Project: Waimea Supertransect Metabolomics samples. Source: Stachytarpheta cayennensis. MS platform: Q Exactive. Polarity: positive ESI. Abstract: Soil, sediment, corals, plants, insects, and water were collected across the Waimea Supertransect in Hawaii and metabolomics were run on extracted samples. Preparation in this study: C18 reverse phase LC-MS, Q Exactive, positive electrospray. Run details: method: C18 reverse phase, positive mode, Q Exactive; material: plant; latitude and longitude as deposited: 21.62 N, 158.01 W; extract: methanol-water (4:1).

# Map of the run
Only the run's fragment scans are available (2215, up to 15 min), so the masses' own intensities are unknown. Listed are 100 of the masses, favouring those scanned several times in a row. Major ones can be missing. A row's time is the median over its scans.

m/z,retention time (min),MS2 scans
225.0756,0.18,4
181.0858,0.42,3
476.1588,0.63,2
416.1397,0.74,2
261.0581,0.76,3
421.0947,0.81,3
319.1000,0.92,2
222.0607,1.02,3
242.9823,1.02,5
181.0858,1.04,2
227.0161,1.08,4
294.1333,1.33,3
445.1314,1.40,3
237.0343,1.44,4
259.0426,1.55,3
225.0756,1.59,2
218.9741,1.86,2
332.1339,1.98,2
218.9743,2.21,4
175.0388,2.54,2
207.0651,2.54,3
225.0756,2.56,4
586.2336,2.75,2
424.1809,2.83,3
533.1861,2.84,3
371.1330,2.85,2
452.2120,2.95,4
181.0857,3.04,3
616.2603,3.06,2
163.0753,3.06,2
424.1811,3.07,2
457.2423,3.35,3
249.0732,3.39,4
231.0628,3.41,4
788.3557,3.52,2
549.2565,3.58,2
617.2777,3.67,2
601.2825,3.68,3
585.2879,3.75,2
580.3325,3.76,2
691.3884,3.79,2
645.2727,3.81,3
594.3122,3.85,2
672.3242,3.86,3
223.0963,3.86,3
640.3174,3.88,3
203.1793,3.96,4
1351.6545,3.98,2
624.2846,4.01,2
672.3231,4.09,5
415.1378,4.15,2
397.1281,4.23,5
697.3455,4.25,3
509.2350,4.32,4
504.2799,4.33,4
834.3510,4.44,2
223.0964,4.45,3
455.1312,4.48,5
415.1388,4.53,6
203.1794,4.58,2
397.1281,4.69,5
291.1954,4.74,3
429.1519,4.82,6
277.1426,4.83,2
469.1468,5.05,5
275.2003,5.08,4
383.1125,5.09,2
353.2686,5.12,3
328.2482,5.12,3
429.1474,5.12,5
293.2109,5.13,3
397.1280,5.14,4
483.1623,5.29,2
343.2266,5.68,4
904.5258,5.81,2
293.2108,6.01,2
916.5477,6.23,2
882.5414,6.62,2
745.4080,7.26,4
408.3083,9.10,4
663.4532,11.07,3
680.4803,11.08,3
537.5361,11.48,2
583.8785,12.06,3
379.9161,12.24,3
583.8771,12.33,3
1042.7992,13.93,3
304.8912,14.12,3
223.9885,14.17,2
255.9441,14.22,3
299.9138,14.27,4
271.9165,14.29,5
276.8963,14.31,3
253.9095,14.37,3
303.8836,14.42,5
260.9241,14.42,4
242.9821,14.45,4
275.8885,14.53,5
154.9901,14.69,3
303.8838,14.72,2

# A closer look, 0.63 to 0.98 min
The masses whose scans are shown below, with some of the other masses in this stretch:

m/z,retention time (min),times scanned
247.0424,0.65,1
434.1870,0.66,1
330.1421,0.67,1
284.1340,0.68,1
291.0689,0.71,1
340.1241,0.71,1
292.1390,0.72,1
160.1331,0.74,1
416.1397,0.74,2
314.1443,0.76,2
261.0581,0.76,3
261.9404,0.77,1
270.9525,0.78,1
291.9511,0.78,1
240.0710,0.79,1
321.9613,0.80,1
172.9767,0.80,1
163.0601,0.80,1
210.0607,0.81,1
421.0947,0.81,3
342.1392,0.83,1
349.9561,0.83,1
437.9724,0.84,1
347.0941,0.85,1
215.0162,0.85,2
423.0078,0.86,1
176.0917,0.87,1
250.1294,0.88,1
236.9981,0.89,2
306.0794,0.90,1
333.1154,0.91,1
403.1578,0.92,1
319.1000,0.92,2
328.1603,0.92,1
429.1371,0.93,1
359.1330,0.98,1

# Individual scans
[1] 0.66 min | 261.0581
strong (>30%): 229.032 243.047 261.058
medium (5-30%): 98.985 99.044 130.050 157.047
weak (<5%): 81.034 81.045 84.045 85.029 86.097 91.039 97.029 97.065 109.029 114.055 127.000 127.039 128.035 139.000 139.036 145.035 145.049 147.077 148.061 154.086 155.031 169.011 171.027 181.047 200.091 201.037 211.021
C8H14NaO8+; most likely C8H14O8 as [M+Na]+. No structure assigned. Estimated probability 0.96.
Peak formulas, by exact mass: 81.034 = C5H5O+ | 85.029 = C4H5O2+ | 99.044 = C5H7O2+ | 109.029 = C6H5O2+ | 127.039 = C6H7O3+ | 157.047 = C5H10NaO4+ | 169.011 = C5H6NaO5+ (loss of C3H8O3) | 201.037 = C6H10NaO6+ (loss of C2H4O2) | 229.032 = C7H10NaO7+ (loss of CH4O) | 243.047 = C8H12NaO7+ (loss of H2O) | 261.058 = precursor

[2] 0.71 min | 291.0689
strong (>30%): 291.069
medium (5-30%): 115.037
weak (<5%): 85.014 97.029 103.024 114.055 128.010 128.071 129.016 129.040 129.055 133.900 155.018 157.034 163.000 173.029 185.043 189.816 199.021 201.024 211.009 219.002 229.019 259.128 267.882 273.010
C9H16NaO9+; most likely C9H16O9 as [M+Na]+. No structure assigned. Estimated probability 0.97.
Peak formulas, by exact mass: 97.029 = C5H5O2+ | 115.037 = C3H8NaO3+ | 129.016 = C3H6NaO4+ | 129.055 = C6H9O3+ | 185.043 = C6H10NaO5+ | 199.021 = C6H8NaO6+ (loss of C3H8O3) | 211.009 = C5H7O9+ (loss of C4H9Na) | 291.069 = precursor

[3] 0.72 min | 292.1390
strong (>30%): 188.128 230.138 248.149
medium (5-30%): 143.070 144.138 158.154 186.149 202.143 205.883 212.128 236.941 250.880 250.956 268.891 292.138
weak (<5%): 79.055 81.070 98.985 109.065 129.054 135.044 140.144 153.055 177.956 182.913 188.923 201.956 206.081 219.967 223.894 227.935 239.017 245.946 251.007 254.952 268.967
Neutral losses: CO2 to 248.149. Tentative formulas, best first: C12H22NO7+, score 0.77. Assuming C12H22NO7+: fragments: 248.149 C11H22NO5+, 230.138 C11H20NO4+, 212.128 C11H18NO3+, 202.143 C10H20NO3+, 188.128 C9H18NO3+, 186.149 C10H20NO2+, 158.154 C9H20NO+, 143.070 C7H11O3+.

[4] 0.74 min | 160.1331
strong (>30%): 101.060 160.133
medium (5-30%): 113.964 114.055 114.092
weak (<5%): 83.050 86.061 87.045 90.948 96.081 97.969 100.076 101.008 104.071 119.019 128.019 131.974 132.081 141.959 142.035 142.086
Ion formula C8H18NO2+; adduct and structure open. Estimated probability 0.99.
Peak formulas, by exact mass: 83.050 = C5H7O+ | 86.061 = C4H8NO+ (loss of C4H10O) | 87.045 = C4H7O2+ (loss of C4H11N) | 101.060 = C5H9O2+ (loss of C3H9N) | 114.092 = C6H12NO+ (loss of C2H6O) | 160.133 = precursor

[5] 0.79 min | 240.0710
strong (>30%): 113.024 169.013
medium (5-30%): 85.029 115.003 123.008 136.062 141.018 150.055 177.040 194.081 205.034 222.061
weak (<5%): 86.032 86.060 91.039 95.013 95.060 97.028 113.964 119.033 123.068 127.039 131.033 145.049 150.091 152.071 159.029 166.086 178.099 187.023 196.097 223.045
C7H14NO8+; most likely C7H10O8 as [M+NH4]+. No structure assigned. Estimated probability 0.96.
Peak formulas, by exact mass: 85.029 = C4H5O2+ | 113.024 = C5H5O3+ | 115.003 = C4H3O4+ | 141.018 = C6H5O4+ | 169.013 = C7H5O5+ | 177.040 = C6H9O6+ (loss of CH5NO2) | 187.023 = C7H7O6+ (loss of 2 H2O + NH3) | 205.034 = C7H9O7+ (loss of H2O + NH3) | 222.061 = C7H12NO7+ (loss of H2O)

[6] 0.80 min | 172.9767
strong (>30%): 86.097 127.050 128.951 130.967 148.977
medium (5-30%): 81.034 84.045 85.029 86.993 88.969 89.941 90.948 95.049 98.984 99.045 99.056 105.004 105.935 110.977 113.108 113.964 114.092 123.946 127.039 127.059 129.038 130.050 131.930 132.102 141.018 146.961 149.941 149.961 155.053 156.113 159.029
Reads as inorganic or metal-containing ion. This scan alone may not settle the call. Estimated probability 0.78.

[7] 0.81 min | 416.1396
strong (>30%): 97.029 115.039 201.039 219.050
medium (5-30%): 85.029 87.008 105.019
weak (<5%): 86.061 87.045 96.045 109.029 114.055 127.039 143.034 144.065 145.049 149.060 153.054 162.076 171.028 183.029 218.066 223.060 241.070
C14H26NO13+; most likely C14H22O13 as [M+NH4]+. No structure assigned. Estimated probability 0.96. Likely class: Organooxygen compounds.
Peak formulas, by exact mass: 85.029 = C4H5O2+ | 87.008 = C3H3O3+ | 87.045 = C4H7O2+ | 97.029 = C5H5O2+ | 105.019 = C3H5O4+ | 115.039 = C5H7O3+ | 201.039 = C8H9O6+ | 219.050 = C8H11O7+

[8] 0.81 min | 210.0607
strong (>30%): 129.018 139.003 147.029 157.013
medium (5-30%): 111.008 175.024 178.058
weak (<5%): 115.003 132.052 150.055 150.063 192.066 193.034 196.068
C6H8O7, seen as [M+NH4]+. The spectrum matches Citric acid, OC(CC(=O)O)(CC(=O)O)C(=O)O (MSI level 2). (Organic acids and derivatives / Carboxylic acids and derivatives).
Peak formulas, by exact mass: 111.008 = C5H3O3+ | 115.003 = C4H3O4+ | 129.018 = C5H5O4+ | 147.029 = C5H7O5+ (loss of CH5NO2) | 157.013 = C6H5O5+ (loss of 2 H2O + NH3) | 175.024 = C6H7O6+ (loss of H2O + NH3) | 193.034 = C6H9O7+ (loss of NH3)

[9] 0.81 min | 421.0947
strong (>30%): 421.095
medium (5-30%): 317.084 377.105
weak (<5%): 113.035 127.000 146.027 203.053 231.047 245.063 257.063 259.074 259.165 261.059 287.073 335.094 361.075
Appears at about the same time as scan 7, and the two masses fit one molecule, C14H22O13, as [M+NH4]+ there and [M+Na]+ here. That would make the ion C14H22NaO13+.
Peak formulas, by exact mass: 127.000 = C3H4NaO4+ | 203.053 = C6H12NaO6+ | 317.084 = C11H18NaO9+ | 335.094 = C11H20NaO10+ (loss of C3H2O3) | 361.075 = C12H18NaO11+ (loss of C2H4O2) | 377.105 = C13H22NaO11+ (loss of CO2) | 421.095 = precursor

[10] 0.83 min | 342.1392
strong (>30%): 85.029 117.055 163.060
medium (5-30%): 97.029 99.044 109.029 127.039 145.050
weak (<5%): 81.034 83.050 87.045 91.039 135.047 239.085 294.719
Ion formula C12H24NO10+; adduct and structure open. Estimated probability 1.00.
Peak formulas, by exact mass: 85.029 = C4H5O2+ | 97.029 = C5H5O2+ | 99.044 = C5H7O2+ | 109.029 = C6H5O2+ | 117.055 = C5H9O3+ | 127.039 = C6H7O3+ | 145.050 = C6H9O4+ | 163.060 = C6H11O5+

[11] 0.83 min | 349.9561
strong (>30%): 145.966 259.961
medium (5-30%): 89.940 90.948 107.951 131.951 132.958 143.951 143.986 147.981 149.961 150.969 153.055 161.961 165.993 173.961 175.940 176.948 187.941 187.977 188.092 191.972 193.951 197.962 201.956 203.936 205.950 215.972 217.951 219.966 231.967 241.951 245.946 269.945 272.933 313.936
Reads as inorganic or metal-containing ion. Estimated probability 0.80.

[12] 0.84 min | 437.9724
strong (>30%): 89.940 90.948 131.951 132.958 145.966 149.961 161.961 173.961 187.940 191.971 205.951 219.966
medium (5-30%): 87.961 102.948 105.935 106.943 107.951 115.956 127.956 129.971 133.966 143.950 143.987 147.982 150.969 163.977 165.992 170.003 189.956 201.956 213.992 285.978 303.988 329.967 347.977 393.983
Reads as inorganic or metal-containing ion. Estimated probability 0.80.

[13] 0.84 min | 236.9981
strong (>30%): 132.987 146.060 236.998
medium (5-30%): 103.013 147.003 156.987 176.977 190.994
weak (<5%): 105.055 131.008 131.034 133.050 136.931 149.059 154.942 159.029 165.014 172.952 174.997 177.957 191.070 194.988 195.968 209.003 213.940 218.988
Reads as inorganic or metal-containing ion. This scan alone may not settle the call. Estimated probability 0.78.

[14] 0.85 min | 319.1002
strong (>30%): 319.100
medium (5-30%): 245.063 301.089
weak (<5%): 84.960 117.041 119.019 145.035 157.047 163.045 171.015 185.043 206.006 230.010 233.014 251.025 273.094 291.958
C11H20NaO9+; most likely C11H20O9 as [M+Na]+. No structure assigned. This scan alone may not settle the call. Estimated probability 0.89.
Peak formulas, by exact mass: 157.047 = C5H10NaO4+ | 185.043 = C6H10NaO5+ | 245.063 = C8H14NaO7+ (loss of C3H6O2) | 273.094 = C10H18NaO7+ (loss of CH2O2) | 301.089 = C11H18NaO8+ (loss of H2O) | 319.100 = precursor

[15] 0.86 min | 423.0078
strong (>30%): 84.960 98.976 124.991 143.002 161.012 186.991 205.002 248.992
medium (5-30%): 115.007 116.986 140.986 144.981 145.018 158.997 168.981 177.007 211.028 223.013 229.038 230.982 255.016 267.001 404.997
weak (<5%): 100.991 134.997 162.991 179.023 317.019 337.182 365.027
Reads as calcium adduct ion (CaC13H14NO11Na+). Estimated probability 0.69.

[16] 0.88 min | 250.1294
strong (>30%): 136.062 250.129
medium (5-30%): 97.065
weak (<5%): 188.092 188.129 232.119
C11H16N5O2+; most likely C11H15N5O2 as [M+H]+. No structure assigned. This scan alone may not settle the call. Estimated probability 0.75.
Candidates for C11H15N5O2 [M+H]+, with the chance of each: 0.09 Nc1ncnc2c1ncn2C1CC(CO)C1CO | 0.04 4-(6-aminopurin-9-yl)-2-(hydroxymethyl)cyclopentan-1-ol, Nc1ncnc2c1ncn2C1CC(O)C(CO)C1 | 0.03 2-(6-aminopurin-9-yl)-5-(hydroxymethyl)cyclopentan-1-ol, Nc1ncnc2c1ncn2C1CCC(CO)C1O | 0.84 not listed
Peak formulas, by exact mass: 97.065 = C6H9O+ | 136.062 = C5H6N5+ | 250.129 = precursor

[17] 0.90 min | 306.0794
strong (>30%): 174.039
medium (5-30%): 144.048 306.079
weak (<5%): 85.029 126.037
Ion formula C9H17NNaO9+; adduct and structure open. Another ion of the same compound would help confirm this.

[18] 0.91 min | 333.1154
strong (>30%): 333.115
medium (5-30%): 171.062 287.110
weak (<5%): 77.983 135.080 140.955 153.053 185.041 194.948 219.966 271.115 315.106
C12H22NaO9+; most likely C12H22O9 as [M+Na]+. No structure assigned. Estimated probability 0.99.
Peak formulas, by exact mass: 135.080 = C9H11O+ | 153.053 = C6H10NaO3+ | 171.062 = C6H12NaO4+ | 185.041 = C6H10NaO5+ | 271.115 = C11H20NaO6+ (loss of CH2O3) | 287.110 = C11H20NaO7+ (loss of CH2O2) | 333.115 = precursor

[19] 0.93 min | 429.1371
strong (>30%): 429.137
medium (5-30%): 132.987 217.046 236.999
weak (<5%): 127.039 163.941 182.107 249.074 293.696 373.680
Neutral losses: C6H12O6 to 249.074. Low-mass fragments fit 127.039 C6H7O3+.

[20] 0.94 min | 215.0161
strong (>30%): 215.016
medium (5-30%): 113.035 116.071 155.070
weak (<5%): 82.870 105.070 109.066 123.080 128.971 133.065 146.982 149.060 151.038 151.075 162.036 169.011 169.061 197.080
Comes out with scan 8, and the two masses fit one molecule, C6H8O7, as [M+NH4]+ there and [M+Na]+ here. So this ion is probably C6H8NaO7+.

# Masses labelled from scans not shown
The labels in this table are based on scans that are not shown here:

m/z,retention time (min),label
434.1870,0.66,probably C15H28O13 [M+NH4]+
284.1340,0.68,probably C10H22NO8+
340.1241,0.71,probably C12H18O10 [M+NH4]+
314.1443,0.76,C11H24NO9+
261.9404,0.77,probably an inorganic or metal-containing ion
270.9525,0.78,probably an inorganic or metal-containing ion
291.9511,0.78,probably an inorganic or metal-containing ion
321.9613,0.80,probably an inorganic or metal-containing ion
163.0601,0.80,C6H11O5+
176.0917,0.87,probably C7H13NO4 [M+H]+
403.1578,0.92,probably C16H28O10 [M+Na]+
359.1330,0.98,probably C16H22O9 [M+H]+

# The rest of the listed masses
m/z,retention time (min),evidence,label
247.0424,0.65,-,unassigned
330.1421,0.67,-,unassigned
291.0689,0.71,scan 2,probably C9H16O9 [M+Na]+
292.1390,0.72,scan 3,unassigned
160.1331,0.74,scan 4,C8H18NO2+
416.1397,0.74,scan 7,probably C14H22O13 [M+NH4]+
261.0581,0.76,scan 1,probably C8H14O8 [M+Na]+
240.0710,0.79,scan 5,probably C7H10O8 [M+NH4]+
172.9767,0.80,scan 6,probably an inorganic or metal-containing ion
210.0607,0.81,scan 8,"putatively Citric acid, C6H8O7 [M+NH4]+"
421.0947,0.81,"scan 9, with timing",probably [M+Na]+ of the molecule that gives 416.1397 (C14H22O13)
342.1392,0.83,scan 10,C12H24NO10+
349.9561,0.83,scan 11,probably an inorganic or metal-containing ion
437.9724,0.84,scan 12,probably an inorganic or metal-containing ion
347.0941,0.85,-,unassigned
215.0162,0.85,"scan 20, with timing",probably [M+Na]+ of the molecule that gives 210.0607 (putatively Citric acid)
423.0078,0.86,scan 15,probably a calcium adduct ion
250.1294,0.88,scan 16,probably C11H15N5O2 [M+H]+
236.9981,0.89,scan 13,probably an inorganic or metal-containing ion
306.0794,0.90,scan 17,probably C9H17NNaO9+
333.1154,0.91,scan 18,probably C12H22O9 [M+Na]+
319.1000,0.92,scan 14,probably C11H20O9 [M+Na]+
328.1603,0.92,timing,probably [M+NH4]+ of the molecule that gives 333.1154 (C12H22O9)
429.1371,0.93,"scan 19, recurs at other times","unassigned (perhaps background, or a peak's tail)"

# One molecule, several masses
- At 0.74 min, 2 masses probably come from one molecule, C14H22O13: 416.1397 [M+NH4]+ and 421.0947 [M+Na]+.
- At 0.81 min, 2 masses probably come from one molecule, putatively Citric acid (C6H8O7): 210.0607 [M+NH4]+ and 215.0162 [M+Na]+.
- At 0.91 min, 2 masses probably come from one molecule, C12H22O9: 333.1154 [M+Na]+ and 328.1603 [M+NH4]+.